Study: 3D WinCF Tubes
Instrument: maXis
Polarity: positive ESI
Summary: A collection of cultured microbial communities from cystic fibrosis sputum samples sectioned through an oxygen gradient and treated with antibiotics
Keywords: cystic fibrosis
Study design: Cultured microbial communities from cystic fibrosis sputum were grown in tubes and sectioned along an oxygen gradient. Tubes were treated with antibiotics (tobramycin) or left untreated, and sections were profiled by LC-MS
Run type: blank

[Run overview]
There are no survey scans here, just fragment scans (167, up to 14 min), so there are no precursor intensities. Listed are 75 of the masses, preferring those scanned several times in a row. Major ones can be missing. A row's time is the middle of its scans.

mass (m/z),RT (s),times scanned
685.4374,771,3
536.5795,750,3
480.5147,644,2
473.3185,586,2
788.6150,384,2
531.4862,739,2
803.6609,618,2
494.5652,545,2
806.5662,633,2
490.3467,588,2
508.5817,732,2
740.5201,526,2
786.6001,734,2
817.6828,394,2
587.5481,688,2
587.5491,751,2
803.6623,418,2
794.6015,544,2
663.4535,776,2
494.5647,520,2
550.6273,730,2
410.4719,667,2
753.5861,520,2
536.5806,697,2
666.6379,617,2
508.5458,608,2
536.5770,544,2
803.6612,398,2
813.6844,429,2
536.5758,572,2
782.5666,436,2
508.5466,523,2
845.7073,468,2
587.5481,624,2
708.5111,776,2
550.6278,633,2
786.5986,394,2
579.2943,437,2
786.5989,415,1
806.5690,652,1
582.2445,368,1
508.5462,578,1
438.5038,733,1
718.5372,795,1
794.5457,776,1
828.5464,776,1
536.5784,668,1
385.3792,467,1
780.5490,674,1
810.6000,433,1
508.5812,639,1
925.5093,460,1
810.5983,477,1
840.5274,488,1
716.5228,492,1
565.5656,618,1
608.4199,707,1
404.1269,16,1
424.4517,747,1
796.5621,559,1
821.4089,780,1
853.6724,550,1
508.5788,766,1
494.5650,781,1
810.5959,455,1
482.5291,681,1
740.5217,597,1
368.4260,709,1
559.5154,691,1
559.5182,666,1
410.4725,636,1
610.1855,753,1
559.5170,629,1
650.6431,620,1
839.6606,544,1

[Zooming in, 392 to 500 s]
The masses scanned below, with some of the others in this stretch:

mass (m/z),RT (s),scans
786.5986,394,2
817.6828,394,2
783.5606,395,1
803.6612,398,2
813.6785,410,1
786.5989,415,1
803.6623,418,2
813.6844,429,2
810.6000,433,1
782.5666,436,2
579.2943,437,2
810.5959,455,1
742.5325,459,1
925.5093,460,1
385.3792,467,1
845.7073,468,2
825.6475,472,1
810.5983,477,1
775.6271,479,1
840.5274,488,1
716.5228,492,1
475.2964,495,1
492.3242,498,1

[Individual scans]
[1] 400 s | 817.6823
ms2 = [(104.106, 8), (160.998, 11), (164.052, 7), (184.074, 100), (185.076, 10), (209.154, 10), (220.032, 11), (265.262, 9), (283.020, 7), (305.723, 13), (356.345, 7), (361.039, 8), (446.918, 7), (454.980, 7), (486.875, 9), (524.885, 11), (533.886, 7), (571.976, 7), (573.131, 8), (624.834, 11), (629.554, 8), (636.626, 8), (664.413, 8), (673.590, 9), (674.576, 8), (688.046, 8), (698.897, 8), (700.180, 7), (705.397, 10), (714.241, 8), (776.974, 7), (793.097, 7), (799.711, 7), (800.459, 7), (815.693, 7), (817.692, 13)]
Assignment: A weak lead: PC O-38:2, C46H90NO7P, [M+NH4]+. This scan alone may not settle the call.
Annotated peaks:
m/z 104.106 C5H14NO+
m/z 160.998 C5H6O4P+
m/z 209.154 C13H21O2+
m/z 265.262 C17H33N2+
m/z 636.626 C41H82NO3+ loss of C5H12NO4P

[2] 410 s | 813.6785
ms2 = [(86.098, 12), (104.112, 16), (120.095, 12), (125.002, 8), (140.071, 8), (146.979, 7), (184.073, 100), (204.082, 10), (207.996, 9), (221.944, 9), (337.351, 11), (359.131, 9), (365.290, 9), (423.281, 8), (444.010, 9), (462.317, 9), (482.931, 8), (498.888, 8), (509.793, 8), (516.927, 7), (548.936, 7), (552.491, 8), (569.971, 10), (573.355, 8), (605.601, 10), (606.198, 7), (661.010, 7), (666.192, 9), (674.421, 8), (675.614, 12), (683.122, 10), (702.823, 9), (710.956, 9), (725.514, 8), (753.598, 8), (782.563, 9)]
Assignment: A weak lead: SM 42:2;O2, C47H93N2O6P, [M+H]+. This scan alone may not settle the call.
Annotated peaks:
m/z 140.071 C7H10NO2+

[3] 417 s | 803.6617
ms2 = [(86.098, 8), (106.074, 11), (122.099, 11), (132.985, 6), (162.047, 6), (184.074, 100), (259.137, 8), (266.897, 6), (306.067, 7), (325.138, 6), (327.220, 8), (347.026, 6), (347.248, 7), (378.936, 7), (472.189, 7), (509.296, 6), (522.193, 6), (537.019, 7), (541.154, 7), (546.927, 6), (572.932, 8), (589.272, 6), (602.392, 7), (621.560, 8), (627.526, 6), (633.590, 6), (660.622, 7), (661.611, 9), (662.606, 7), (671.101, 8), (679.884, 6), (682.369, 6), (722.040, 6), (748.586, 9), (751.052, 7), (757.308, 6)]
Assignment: Ion formula probably C45H92N2O7P+.
Annotated peaks:
m/z 662.606 C42H80NO4+

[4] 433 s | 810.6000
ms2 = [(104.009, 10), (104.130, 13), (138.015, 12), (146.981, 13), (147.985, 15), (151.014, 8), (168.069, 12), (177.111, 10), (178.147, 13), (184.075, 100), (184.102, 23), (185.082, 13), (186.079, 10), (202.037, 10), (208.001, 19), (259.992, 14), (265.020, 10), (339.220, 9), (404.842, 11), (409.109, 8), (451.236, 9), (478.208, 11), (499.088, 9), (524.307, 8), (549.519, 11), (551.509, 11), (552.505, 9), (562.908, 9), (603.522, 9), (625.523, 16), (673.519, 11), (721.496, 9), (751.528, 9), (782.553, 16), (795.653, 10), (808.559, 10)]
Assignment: Probably PC 38:4, C46H84NO8P, as [M+H]+.

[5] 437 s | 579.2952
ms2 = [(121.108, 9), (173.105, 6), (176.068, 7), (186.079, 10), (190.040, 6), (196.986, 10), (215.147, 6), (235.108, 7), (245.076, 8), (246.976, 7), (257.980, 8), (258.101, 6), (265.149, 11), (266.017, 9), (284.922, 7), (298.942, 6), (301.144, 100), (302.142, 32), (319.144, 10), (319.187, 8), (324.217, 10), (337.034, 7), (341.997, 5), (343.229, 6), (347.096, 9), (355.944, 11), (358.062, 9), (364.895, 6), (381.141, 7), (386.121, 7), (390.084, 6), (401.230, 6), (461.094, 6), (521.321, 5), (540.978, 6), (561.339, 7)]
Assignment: Ion formula probably C32H44NaO8+. This scan alone may not settle the call.
Annotated peaks:
m/z 235.108 C15H16NaO+
m/z 245.076 C12H14NaO4+
m/z 301.144 C18H21O4+

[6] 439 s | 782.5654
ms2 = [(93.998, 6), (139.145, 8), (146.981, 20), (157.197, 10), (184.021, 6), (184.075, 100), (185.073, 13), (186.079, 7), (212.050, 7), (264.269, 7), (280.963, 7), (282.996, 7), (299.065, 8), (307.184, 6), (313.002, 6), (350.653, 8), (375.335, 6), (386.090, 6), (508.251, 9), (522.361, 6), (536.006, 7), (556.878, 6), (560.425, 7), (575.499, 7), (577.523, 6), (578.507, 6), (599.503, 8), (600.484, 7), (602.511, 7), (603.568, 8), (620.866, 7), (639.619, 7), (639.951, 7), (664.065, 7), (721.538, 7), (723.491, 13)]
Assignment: Probably PC 36:4, C44H80NO8P, as [M+H]+.
Annotated peaks:
m/z 264.269 C18H34N+
m/z 299.065 C13H16O6P+
m/z 575.499 C37H67O4+
m/z 599.503 C39H67O4+ loss of C5H14NO4P
m/z 602.511 C38H68NO4+ loss of C6H13O4P
m/z 603.568 C40H75O3+ loss of C4H6NO5P
m/z 723.491 C41H72O8P+ loss of C3H9N

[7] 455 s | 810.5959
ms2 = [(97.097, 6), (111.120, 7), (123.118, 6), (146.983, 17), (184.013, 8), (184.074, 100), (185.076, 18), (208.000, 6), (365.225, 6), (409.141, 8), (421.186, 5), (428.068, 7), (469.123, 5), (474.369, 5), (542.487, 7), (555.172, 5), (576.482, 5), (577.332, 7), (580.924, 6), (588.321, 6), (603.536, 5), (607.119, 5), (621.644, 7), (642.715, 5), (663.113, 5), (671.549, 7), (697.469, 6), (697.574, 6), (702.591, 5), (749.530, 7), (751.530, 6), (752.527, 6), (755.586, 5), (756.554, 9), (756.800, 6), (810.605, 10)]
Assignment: Probably PC 38:4, C46H84NO8P, as [M+H]+.
Annotated peaks:
m/z 146.983 C4H4O4P+
m/z 208.000 C5H7NO6P+
m/z 474.369 C26H53NO4P+
m/z 603.536 C39H71O4+
m/z 671.549 C43H76O3P+ loss of C3H9NO5
m/z 751.530 C43H76O8P+ loss of C3H9N
m/z 755.586 C44H84O7P+ loss of C2HNO
m/z 756.554 C42H79NO8P+ loss of C4H6
m/z 810.605 precursor

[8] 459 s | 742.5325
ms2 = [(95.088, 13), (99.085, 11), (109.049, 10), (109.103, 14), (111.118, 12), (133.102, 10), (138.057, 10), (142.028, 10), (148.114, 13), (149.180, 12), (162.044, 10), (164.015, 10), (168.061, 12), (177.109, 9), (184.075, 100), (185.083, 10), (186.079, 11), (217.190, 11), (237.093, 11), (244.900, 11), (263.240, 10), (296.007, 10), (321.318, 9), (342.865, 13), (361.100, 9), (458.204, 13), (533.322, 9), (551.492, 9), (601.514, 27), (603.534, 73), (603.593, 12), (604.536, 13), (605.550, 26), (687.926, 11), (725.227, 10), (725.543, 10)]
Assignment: Ion formula probably C41H77NO8P+. Class: Glycerophospholipids. This scan alone may not settle the call.
Annotated peaks:
m/z 109.049 C3H9O4+
m/z 133.102 C10H13+
m/z 533.322 C27H50O8P+
m/z 601.514 C39H69O4+ loss of C2H8NO4P
m/z 603.534 C39H71O4+ loss of C2H6NO4P
m/z 605.550 C39H73O4+ loss of C2H4NO4P

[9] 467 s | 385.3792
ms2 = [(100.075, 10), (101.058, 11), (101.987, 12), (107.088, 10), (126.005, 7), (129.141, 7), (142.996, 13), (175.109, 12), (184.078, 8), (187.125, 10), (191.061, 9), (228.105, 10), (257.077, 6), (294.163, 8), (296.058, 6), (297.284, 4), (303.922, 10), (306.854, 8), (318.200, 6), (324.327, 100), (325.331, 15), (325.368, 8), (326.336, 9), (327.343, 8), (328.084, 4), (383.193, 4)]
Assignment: Ion formula probably C23H49N2O2+. This scan alone may not settle the call.
Possible structures for C23H48N2O2 [M+H]+ (probability):
N,N-dimethyl-3-(octadecanoylamino)propan-1-amine oxide, CCCCCCCCCCCCCCCCCC(=O)NCCC[N+](C)(C)[O-] 31%
none of these 69%
Annotated peaks:
m/z 100.075 C5H10NO+
m/z 324.327 C21H42NO+ loss of C2H7NO

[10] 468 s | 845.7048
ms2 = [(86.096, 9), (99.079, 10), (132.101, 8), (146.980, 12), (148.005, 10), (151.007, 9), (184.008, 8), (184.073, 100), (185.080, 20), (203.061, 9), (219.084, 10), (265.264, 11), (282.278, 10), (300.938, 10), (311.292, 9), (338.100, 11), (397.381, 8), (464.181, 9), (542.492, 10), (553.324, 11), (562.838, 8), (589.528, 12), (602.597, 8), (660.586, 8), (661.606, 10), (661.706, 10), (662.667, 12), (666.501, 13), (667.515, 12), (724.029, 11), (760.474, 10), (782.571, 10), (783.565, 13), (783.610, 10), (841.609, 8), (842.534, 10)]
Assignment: A weak lead: PC O-40:2, C48H94NO7P, [M+NH4]+. This scan alone may not settle the call.
Annotated peaks:
m/z 86.096 C5H12N+
m/z 99.079 C6H11O+
m/z 132.101 C6H14NO2+
m/z 265.264 C17H33N2+
m/z 282.278 C18H36NO+
m/z 311.292 C20H39O2+
m/z 397.381 C29H49+
m/z 589.528 C35H74O4P+

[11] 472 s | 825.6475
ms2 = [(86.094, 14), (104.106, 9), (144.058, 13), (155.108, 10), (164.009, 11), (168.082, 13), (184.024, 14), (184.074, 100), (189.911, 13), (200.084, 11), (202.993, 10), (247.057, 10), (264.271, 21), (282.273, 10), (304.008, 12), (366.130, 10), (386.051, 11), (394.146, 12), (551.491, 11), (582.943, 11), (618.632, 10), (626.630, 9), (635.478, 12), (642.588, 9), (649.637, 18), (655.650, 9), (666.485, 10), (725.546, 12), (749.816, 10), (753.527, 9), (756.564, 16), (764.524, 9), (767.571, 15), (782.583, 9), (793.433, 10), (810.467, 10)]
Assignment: Ion formula probably C47H90N2O7P+.
Annotated peaks:
m/z 104.106 C5H14NO+
m/z 164.009 C4H7NO4P+
m/z 168.082 C12H10N+
m/z 666.485 C38H69NO6P+ loss of C9H21NO
m/z 725.546 C42H78O7P+ loss of C5H12N2
m/z 767.571 C43H80N2O7P+ loss of C4H10

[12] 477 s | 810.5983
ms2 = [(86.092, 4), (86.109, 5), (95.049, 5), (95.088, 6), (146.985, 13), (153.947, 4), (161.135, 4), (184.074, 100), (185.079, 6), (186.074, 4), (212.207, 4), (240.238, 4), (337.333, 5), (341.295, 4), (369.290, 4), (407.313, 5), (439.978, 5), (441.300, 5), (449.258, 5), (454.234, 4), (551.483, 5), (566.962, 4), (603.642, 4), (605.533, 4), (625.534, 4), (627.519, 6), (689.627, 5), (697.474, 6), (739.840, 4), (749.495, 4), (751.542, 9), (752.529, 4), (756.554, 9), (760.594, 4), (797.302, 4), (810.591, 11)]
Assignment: C46H85NO8P+; most likely C46H84NO8P as [M+H]+. No structure assigned. Class: Glycerophospholipids.
Annotated peaks:
m/z 95.049 C6H7O+
m/z 146.985 C4H4O4P+
m/z 407.313 C25H43O4+
m/z 441.300 C28H41O4+
m/z 551.483 C38H63O2+
m/z 697.474 C39H70O8P+ loss of C7H15N
m/z 756.554 C42H79NO8P+ loss of C4H6
m/z 810.591 precursor

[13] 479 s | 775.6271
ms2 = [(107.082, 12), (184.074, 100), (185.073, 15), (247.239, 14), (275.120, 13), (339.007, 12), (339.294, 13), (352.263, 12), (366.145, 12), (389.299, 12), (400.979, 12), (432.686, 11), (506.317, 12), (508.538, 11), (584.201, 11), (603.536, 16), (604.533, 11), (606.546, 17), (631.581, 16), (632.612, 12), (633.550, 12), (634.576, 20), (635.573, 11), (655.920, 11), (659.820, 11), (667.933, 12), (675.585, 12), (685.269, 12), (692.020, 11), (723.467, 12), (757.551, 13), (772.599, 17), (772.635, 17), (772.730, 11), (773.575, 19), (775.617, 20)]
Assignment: Ion formula probably C43H88N2O7P+. This scan alone may not settle the call.

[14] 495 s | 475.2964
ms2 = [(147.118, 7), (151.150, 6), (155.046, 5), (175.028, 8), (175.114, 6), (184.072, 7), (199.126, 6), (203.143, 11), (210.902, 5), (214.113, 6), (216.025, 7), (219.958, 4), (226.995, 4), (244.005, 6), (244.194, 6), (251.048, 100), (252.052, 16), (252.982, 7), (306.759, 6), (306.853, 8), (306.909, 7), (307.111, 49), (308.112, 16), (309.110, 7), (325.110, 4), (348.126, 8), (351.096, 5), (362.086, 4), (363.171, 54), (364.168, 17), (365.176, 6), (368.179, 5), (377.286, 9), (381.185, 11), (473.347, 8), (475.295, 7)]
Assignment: Ion formula probably C28H44O4P+. This scan alone may not settle the call.

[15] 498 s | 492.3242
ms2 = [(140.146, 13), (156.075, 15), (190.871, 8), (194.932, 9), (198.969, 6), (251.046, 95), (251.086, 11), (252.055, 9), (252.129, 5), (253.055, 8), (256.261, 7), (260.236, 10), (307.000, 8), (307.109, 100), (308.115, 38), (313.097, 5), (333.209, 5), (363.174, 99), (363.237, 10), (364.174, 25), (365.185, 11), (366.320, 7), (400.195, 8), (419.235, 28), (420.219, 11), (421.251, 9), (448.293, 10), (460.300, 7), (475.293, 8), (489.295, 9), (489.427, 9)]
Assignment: [M+NH4]+ of C28H43O4P; best candidate, uncertain: bis(2,4-ditert-butylphenyl) hydrogen phosphate, CC(C)(C)c1ccc(OP(=O)(O)Oc2ccc(C(C)(C)C)cc2C(C)(C)C)c(C(C)(C)C)c1.
Possible structures for C28H43O4P [M+NH4]+ (probability):
bis(2,4-ditert-butylphenyl) hydrogen phosphate, CC(C)(C)c1ccc(OP(=O)(O)Oc2ccc(C(C)(C)C)cc2C(C)(C)C)c(C(C)(C)C)c1 59%
bis(2,6-ditert-butylphenyl) hydrogen phosphate, CC(C)(C)c1cccc(C(C)(C)C)c1OP(=O)(O)Oc1c(C(C)(C)C)cccc1C(C)(C)C 4%
bis(3,5-ditert-butylphenyl) hydrogen phosphate, CC(C)(C)c1cc(OP(=O)(O)Oc2cc(C(C)(C)C)cc(C(C)(C)C)c2)cc(C(C)(C)C)c1 3%
none of these 34%
Annotated peaks:
m/z 251.046 C12H12O4P+
m/z 256.261 C16H34NO+
m/z 260.236 C18H30N+
m/z 307.109 C16H20O4P+ loss of C12H27N
m/z 363.174 C20H28O4P+ loss of C8H19N
m/z 365.185 C20H30O4P+ loss of C8H17N
m/z 419.235 C24H36O4P+ loss of C4H11N
m/z 421.251 C24H38O4P+ loss of C4H9N
m/z 448.293 C26H43NO3P+ loss of C2H4O
m/z 460.300 C27H43NO3P+ loss of CH4O
m/z 475.293 C28H44O4P+ loss of NH3

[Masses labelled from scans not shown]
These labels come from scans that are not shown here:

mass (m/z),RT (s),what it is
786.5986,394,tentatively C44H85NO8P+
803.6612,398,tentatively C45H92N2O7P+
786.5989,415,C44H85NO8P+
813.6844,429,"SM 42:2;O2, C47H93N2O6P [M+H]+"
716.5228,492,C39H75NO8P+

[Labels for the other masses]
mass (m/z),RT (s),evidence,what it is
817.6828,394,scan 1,"tentatively PC O-38:2, C46H90NO7P [M+NH4]+"
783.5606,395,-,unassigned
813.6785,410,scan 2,"tentatively SM 42:2;O2, C47H93N2O6P [M+H]+"
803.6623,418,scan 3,tentatively C45H92N2O7P+
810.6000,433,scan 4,"likely PC 38:4, C46H84NO8P [M+H]+"
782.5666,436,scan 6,"likely PC 36:4, C44H80NO8P [M+H]+"
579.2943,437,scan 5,tentatively C32H44NaO8+
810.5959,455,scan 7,"likely PC 38:4, C46H84NO8P [M+H]+"
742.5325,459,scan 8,tentatively C41H77NO8P+
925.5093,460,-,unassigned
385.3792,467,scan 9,tentatively C23H49N2O2+
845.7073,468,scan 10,"tentatively PC O-40:2, C48H94NO7P [M+NH4]+"
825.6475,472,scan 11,tentatively C47H90N2O7P+
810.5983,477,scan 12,probably C46H84NO8P [M+H]+
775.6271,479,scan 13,tentatively C43H88N2O7P+
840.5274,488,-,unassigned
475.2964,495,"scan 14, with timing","probably [M+H]+ of the molecule that gives 492.3242 (C28H43O4P), usually a lab contaminant"
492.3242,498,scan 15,"tentatively bis(2,4-ditert-butylphenyl) hydrogen phosphate, C28H43O4P [M+NH4]+, usually a lab contaminant"

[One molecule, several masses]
- At 498 s, 2 masses probably come from one molecule, tentatively bis(2,4-ditert-butylphenyl) hydrogen phosphate (C28H43O4P), usually a lab contaminant: 492.3242 [M+NH4]+ and 475.2964 [M+H]+.